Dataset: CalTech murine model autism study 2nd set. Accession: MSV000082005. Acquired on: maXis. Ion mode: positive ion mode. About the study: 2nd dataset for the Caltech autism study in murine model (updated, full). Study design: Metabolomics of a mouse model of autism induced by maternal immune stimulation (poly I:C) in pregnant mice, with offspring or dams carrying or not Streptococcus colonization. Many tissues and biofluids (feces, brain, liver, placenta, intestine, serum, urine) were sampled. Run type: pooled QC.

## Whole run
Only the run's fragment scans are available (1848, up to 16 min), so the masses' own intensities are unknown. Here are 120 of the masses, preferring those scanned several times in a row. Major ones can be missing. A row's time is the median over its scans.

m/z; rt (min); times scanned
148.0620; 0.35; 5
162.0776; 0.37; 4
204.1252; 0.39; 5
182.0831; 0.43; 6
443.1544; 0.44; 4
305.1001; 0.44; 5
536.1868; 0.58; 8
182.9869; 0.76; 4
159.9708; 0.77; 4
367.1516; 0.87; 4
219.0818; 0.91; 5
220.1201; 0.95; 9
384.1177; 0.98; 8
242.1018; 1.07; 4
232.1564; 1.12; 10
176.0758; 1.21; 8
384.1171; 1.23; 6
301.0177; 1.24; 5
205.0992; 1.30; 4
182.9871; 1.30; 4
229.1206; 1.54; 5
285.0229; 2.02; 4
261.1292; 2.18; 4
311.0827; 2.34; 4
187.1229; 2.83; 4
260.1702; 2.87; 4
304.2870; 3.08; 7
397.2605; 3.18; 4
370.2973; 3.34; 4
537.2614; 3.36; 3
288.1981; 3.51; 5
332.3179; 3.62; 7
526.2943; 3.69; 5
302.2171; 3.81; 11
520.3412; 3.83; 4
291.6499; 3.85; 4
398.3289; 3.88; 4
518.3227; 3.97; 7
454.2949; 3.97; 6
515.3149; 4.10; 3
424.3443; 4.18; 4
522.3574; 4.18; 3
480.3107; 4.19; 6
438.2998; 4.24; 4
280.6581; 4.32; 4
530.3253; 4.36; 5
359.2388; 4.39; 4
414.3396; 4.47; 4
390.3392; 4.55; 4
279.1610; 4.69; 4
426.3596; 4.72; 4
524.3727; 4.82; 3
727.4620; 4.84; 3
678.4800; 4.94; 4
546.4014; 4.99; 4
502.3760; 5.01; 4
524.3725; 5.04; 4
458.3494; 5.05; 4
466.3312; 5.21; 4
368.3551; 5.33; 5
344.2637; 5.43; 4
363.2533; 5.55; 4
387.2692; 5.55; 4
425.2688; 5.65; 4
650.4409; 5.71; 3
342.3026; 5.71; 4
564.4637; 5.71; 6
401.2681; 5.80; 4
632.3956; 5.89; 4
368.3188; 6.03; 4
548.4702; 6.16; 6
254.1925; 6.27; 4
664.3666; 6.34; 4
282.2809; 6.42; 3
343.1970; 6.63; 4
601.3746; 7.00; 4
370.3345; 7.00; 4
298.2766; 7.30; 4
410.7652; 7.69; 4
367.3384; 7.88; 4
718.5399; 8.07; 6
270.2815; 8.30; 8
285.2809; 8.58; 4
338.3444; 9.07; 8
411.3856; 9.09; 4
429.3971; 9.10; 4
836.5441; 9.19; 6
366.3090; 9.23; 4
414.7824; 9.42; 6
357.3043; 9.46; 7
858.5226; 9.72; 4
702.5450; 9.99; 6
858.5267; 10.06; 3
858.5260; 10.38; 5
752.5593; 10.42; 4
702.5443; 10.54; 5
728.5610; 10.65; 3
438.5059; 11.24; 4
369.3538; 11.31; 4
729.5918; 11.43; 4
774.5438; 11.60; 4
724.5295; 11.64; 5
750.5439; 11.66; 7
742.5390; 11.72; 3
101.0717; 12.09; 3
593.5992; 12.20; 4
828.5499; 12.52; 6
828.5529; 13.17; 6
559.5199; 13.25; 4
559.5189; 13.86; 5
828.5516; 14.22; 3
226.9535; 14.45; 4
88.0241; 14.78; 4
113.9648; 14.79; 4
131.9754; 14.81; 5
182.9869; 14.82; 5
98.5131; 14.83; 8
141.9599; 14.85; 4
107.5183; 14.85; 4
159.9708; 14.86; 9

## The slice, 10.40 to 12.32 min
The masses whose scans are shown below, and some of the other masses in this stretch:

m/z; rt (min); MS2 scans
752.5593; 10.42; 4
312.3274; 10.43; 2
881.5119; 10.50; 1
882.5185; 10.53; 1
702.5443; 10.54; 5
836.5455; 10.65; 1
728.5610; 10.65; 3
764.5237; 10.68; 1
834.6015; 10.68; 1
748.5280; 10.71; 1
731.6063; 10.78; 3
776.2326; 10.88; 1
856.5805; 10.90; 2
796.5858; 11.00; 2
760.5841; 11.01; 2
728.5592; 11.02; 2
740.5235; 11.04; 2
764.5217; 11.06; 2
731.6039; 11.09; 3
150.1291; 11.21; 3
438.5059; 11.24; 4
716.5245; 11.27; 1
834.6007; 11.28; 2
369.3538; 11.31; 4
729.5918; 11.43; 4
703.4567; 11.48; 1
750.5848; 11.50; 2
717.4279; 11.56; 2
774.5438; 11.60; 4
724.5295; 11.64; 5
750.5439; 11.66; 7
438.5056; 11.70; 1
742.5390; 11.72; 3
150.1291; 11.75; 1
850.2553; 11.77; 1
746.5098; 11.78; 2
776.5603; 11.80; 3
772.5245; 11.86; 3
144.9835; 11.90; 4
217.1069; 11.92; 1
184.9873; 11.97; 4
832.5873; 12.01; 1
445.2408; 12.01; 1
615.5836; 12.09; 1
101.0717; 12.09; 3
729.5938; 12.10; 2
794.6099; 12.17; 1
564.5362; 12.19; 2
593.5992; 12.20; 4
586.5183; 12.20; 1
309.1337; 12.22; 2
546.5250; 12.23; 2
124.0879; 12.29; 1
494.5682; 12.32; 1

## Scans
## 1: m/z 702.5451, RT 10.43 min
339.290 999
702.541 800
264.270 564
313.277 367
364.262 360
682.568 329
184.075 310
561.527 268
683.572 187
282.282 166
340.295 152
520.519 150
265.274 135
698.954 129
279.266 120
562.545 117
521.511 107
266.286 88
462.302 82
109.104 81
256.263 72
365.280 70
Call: The ion is C39H77NO7P+. Confidence 0.99. Likely class: Glycerophospholipids.
Peaks:
- 702.541 = precursor
- 561.527 = C37H69O3+
- 521.511 = C38H65+
- 462.302 = C23H45NO6P+
- 364.262 = C18H39NO4P+
- 339.290 = C21H39O3+
- 313.277 = C19H37O3+
- 282.282 = C18H36NO+
- 266.286 = C18H36N+
- 264.270 = C18H34N+
- 256.263 = C16H34NO+
- 184.075 = C5H15NO4P+

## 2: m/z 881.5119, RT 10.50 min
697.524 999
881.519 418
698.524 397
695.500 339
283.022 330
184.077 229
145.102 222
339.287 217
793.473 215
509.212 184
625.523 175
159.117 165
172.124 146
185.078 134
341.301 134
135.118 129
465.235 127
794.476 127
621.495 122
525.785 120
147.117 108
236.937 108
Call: Small ions: 135.118 C10H15+.

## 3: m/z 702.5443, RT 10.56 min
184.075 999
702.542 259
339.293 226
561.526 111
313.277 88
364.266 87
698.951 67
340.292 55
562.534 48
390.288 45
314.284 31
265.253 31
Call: The ion is C39H77NO7P+. Confidence 0.96. Likely class: Glycerophospholipids.
Peaks:
- 702.542 = precursor
- 562.534 = C33H73NO3P+
- 561.526 = C37H69O3+
- 339.293 = C21H39O3+
- 313.277 = C19H37O3+

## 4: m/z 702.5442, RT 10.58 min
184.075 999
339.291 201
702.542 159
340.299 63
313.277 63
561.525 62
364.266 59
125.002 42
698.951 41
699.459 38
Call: The ion is C39H77NO7P+. Confidence 0.96. Likely class: Glycerophospholipids.
Peaks:
- 702.542 = precursor
- 561.525 = C37H69O3+
- 339.291 = C21H39O3+
- 313.277 = C19H37O3+
- 184.075 = C5H15NO4P+
- 125.002 = C2H6O4P+

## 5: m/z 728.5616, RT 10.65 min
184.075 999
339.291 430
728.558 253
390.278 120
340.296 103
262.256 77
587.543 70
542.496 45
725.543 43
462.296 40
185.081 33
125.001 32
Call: The ion is C41H79NO7P+. Confidence 0.98. Likely class: Glycerophospholipids.
Peaks:
- 728.558 = precursor
- 587.543 = C39H71O3+
- 542.496 = C36H64NO2+
- 339.291 = C21H39O3+
- 262.256 = C18H32N+
- 184.075 = C5H15NO4P+

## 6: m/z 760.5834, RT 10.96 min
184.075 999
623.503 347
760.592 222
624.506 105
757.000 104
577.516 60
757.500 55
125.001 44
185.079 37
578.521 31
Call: C42H83NO8P+; most likely C42H82NO8P as [M+H]+. No structure assigned. Confidence 0.88. Likely class: Glycerophospholipids.
Peaks:
- 760.592 = precursor
- 125.001 = C2H6O4P+

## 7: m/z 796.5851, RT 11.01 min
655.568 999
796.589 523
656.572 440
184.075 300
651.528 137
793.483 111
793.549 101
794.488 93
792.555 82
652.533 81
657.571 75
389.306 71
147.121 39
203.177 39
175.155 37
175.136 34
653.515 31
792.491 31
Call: The ion is C45H83NO8P+. Confidence 0.99. Likely class: Glycerophospholipids.
Peaks:
- 796.589 = precursor
- 655.568 = C43H75O4+
- 389.306 = C25H41O3+

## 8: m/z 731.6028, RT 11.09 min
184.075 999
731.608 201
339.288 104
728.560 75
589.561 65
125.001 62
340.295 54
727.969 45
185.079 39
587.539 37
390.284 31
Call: The ion is C41H84N2O6P+. Confidence 1.00. Likely class: Sphingolipids.
Peaks:
- 731.608 = precursor
- 184.075 = C5H15NO4P+
- 125.001 = C2H6O4P+

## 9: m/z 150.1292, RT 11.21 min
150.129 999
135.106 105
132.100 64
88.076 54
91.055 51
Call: Tentative composition C10H16N+. Confidence 0.83.
Peaks:
- 150.129 = precursor
- 91.055 = C7H7+ (C3H9N lost)

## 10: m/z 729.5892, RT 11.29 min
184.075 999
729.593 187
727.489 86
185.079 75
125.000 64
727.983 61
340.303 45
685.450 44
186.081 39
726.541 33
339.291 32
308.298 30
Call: sphingomyelin; SM 36:2;O2; C41H81N2O6P; [M+H]+.
Peaks:
- 729.593 = precursor
- 340.303 = C24H38N+

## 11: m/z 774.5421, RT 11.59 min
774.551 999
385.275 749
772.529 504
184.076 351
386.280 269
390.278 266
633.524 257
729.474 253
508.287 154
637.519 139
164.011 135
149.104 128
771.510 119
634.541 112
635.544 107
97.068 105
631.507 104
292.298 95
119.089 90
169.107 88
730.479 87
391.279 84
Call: Tentative composition C45H77NO7P+. Confidence 0.83. Likely class: Glycerophospholipids.
Peaks:
- 774.551 = precursor
- 635.544 = C43H71O3+
- 508.287 = C27H43NO6P+
- 164.011 = C4H7NO4P+

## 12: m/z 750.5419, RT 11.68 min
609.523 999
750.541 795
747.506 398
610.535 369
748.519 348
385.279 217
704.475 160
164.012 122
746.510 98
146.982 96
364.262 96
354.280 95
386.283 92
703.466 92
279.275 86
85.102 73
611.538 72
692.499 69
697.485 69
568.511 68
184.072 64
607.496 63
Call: Tentative composition C43H77NO7P+. A better scan would help confirm this. Confidence 0.66.
Peaks:
- 750.541 = precursor
- 610.535 = C37H73NO3P+
- 364.262 = C18H39NO4P+
- 164.012 = C4H7NO4P+
- 85.102 = C6H13+

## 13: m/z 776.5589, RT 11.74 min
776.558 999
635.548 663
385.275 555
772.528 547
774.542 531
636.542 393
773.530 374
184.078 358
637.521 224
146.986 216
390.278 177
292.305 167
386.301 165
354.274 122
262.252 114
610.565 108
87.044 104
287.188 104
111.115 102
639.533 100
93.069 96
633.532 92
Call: Likely the lipid PE O-40:7 (C45H78NO7P, [M+H]+). Confidence 0.71.
Peaks:
- 776.558 = precursor
- 635.548 = C43H71O3+
- 292.305 = C20H38N+
- 184.078 = C12H10NO+
- 146.986 = C4H4O4P+
- 93.069 = C7H9+
- 87.044 = C4H7O2+

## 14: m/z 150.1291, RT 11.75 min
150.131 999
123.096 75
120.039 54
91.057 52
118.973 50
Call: The ion is C10H16N+. A better scan would help confirm this.

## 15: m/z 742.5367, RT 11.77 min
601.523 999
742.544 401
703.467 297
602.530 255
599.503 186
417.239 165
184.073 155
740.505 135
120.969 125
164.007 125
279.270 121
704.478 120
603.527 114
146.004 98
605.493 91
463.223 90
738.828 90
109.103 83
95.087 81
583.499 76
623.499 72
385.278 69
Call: Tentative composition C41H77NO8P+. Confidence 0.84. Likely class: Glycerophospholipids.
Peaks:
- 742.544 = precursor
- 605.493 = C34H70O6P+
- 601.523 = C39H69O4+
- 279.270 = C19H35O+
- 184.073 = C5H15NO4P+
- 120.969 = C2H2O4P+
- 109.103 = C8H13+
- 95.087 = C7H11+

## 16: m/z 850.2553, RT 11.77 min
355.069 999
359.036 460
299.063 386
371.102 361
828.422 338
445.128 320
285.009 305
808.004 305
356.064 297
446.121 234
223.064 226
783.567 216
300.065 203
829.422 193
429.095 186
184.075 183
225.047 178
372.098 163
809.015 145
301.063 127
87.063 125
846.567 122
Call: Likely siloxane background ion. A better scan would help confirm this. Confidence 0.93.

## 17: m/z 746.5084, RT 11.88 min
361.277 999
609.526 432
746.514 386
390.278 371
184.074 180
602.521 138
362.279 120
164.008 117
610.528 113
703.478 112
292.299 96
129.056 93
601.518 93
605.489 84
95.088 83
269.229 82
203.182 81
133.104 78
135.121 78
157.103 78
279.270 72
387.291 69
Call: Tentative composition C43H73NO7P+. A better scan would help confirm this. Confidence 0.66.
Peaks:
- 746.514 = precursor
- 703.478 = C41H68O7P+ (C2H5N lost)
- 602.521 = C38H68NO4+
- 387.291 = C25H39O3+
- 361.277 = C23H37O3+
- 279.270 = C19H35O+
- 269.229 = C20H29+
- 203.182 = C15H23+
- 184.074 = C5H15NO4P+
- 157.103 = C12H13+
- 129.056 = C6H9O3+

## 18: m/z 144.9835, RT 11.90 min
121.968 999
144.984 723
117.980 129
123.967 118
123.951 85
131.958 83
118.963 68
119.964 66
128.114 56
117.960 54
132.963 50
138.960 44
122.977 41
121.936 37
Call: Likely inorganic or metal-containing ion. Confidence 0.80.

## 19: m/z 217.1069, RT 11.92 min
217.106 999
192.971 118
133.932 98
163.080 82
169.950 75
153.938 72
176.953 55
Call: Likely inorganic or metal-containing ion. A better scan would help confirm this. Confidence 0.73.

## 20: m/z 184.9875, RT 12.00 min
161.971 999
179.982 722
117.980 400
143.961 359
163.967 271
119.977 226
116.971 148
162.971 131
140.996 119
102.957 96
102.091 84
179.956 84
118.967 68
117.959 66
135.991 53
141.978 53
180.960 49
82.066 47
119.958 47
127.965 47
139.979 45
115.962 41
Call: Likely inorganic or metal-containing ion. Confidence 0.80.

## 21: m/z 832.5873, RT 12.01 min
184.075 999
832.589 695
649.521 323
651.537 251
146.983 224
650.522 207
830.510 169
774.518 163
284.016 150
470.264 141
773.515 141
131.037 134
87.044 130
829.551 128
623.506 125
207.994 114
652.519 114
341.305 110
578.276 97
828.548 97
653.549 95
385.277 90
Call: C48H83NO8P+; most likely C48H82NO8P as [M+H]+. No structure assigned. Confidence 0.75.
Peaks:
- 832.589 = precursor
- 774.518 = C44H73NO8P+ (C4H10 lost)
- 773.515 = C45H74O8P+ (C3H9N lost)
- 341.305 = C21H41O3+
- 184.075 = C5H15NO4P+
- 87.044 = C4H7O2+

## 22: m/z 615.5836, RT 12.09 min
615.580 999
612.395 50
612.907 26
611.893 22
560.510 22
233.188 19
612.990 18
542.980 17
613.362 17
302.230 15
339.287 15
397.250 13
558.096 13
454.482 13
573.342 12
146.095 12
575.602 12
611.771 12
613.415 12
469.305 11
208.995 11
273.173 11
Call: Tentative composition C38H76N2NaO2+. Another ion of the same compound would help confirm this.

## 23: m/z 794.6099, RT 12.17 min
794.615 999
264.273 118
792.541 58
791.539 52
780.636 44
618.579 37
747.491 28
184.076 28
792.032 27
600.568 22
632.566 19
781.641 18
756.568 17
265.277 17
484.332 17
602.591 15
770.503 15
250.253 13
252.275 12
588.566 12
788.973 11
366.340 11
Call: Tentative composition C46H85NO7P+. A better scan would help confirm this.

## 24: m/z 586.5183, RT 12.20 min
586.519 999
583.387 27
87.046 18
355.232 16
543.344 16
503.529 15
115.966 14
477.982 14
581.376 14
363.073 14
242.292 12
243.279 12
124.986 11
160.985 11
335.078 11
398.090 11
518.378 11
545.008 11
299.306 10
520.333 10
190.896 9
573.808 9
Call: The ion is C36H69NNaO3+. Another ion of the same compound would help confirm this.

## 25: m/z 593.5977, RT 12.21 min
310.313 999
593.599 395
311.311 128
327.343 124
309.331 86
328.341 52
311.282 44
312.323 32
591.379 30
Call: Likely CCCCCCCCCCCCCCCCCC(=O)NCCNC(=O)CCCCCCCCCCCCCCCCC or a close isomer (C38H76N2O2, [M+H]+). Confidence 0.72. Likely class: Fatty Acyls.
Peaks:
- 593.599 = precursor
- 327.343 = C20H43N2O+
- 311.311 = C19H39N2O+
- 310.313 = C20H40NO+
- 309.331 = C20H41N2+

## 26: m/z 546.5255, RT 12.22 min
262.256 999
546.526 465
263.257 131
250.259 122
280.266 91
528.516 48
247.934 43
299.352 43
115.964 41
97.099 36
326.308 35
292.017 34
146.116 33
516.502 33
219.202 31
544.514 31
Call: C36H68NO2+; most likely C36H69NO3 as [M+H-H2O]+. No structure assigned. A better scan would help confirm this. Confidence 0.79.
Peaks:
- 546.526 = precursor
- 528.516 = C36H66NO+ (H2O lost)
- 280.266 = C18H34NO+
- 262.256 = C18H32N+

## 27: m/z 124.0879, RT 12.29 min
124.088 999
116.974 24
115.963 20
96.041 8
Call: Tentative composition C6H10N3+. A better scan would help confirm this.

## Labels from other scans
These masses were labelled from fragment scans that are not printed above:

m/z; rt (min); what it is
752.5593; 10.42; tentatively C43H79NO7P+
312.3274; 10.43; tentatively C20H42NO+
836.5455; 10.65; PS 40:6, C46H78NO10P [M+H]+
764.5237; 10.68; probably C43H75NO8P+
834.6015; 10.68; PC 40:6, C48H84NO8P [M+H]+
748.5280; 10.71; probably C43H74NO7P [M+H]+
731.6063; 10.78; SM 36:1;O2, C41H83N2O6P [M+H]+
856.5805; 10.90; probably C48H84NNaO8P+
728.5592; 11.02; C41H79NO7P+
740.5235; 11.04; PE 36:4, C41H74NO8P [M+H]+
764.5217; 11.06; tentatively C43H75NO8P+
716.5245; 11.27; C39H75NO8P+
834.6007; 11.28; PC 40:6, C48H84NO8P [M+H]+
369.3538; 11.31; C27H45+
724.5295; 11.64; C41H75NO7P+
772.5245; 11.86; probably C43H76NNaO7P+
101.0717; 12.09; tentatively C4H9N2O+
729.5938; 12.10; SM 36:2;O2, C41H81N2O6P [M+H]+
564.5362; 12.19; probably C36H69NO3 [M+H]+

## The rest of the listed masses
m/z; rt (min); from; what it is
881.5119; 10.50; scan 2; unassigned
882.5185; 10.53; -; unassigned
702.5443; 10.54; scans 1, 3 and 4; C39H77NO7P+
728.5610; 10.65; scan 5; C41H79NO7P+
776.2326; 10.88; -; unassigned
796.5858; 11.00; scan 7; C45H83NO8P+
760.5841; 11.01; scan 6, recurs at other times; probably C42H82NO8P [M+H]+ (perhaps background, or a peak's tail)
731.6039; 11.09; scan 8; C41H84N2O6P+
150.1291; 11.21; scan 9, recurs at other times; tentatively C10H16N+ (perhaps background, or a peak's tail)
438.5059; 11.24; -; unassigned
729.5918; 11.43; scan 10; SM 36:2;O2, C41H81N2O6P [M+H]+
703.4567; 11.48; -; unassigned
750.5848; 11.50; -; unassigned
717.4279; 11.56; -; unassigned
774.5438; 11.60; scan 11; tentatively C45H77NO7P+
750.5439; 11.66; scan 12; tentatively C43H77NO7P+
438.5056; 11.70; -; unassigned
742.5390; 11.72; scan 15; tentatively C41H77NO8P+
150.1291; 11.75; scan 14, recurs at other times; probably C10H16N+ (perhaps background, or a peak's tail)
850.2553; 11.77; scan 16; probably a siloxane background ion
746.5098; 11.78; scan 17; tentatively C43H73NO7P+
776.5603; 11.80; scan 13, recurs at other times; likely PE O-40:7, C45H78NO7P [M+H]+ (perhaps background, or a peak's tail)
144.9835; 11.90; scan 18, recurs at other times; probably an inorganic or metal-containing ion (perhaps background, or a peak's tail)
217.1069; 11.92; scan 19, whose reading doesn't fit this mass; unassigned
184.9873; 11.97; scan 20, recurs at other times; probably an inorganic or metal-containing ion (perhaps background, or a peak's tail)
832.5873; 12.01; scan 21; probably C48H82NO8P [M+H]+
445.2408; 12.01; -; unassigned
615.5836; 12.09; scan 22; tentatively C38H76N2NaO2+
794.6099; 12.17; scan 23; tentatively C46H85NO7P+
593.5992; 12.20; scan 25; likely CCCCCCCCCCCCCCCCCC(=O)NCCNC(=O)CCCCCCCCCCCCCCCCC or an isomer, C38H76N2O2 [M+H]+, usually a lab contaminant
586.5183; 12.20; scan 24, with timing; probably [M+Na]+ of the molecule that gives 564.5362 (C36H69NO3)
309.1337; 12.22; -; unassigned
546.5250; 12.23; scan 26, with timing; probably [M+H-H2O]+ of the molecule that gives 564.5362 (C36H69NO3)
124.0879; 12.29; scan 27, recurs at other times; tentatively C6H10N3+ (perhaps background, or a peak's tail)
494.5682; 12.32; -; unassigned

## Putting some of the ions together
- At 12.19 min, 3 masses probably come from one molecule, C36H69NO3: 564.5362 [M+H]+, 586.5183 [M+Na]+ and 546.5250 [M+H-H2O]+.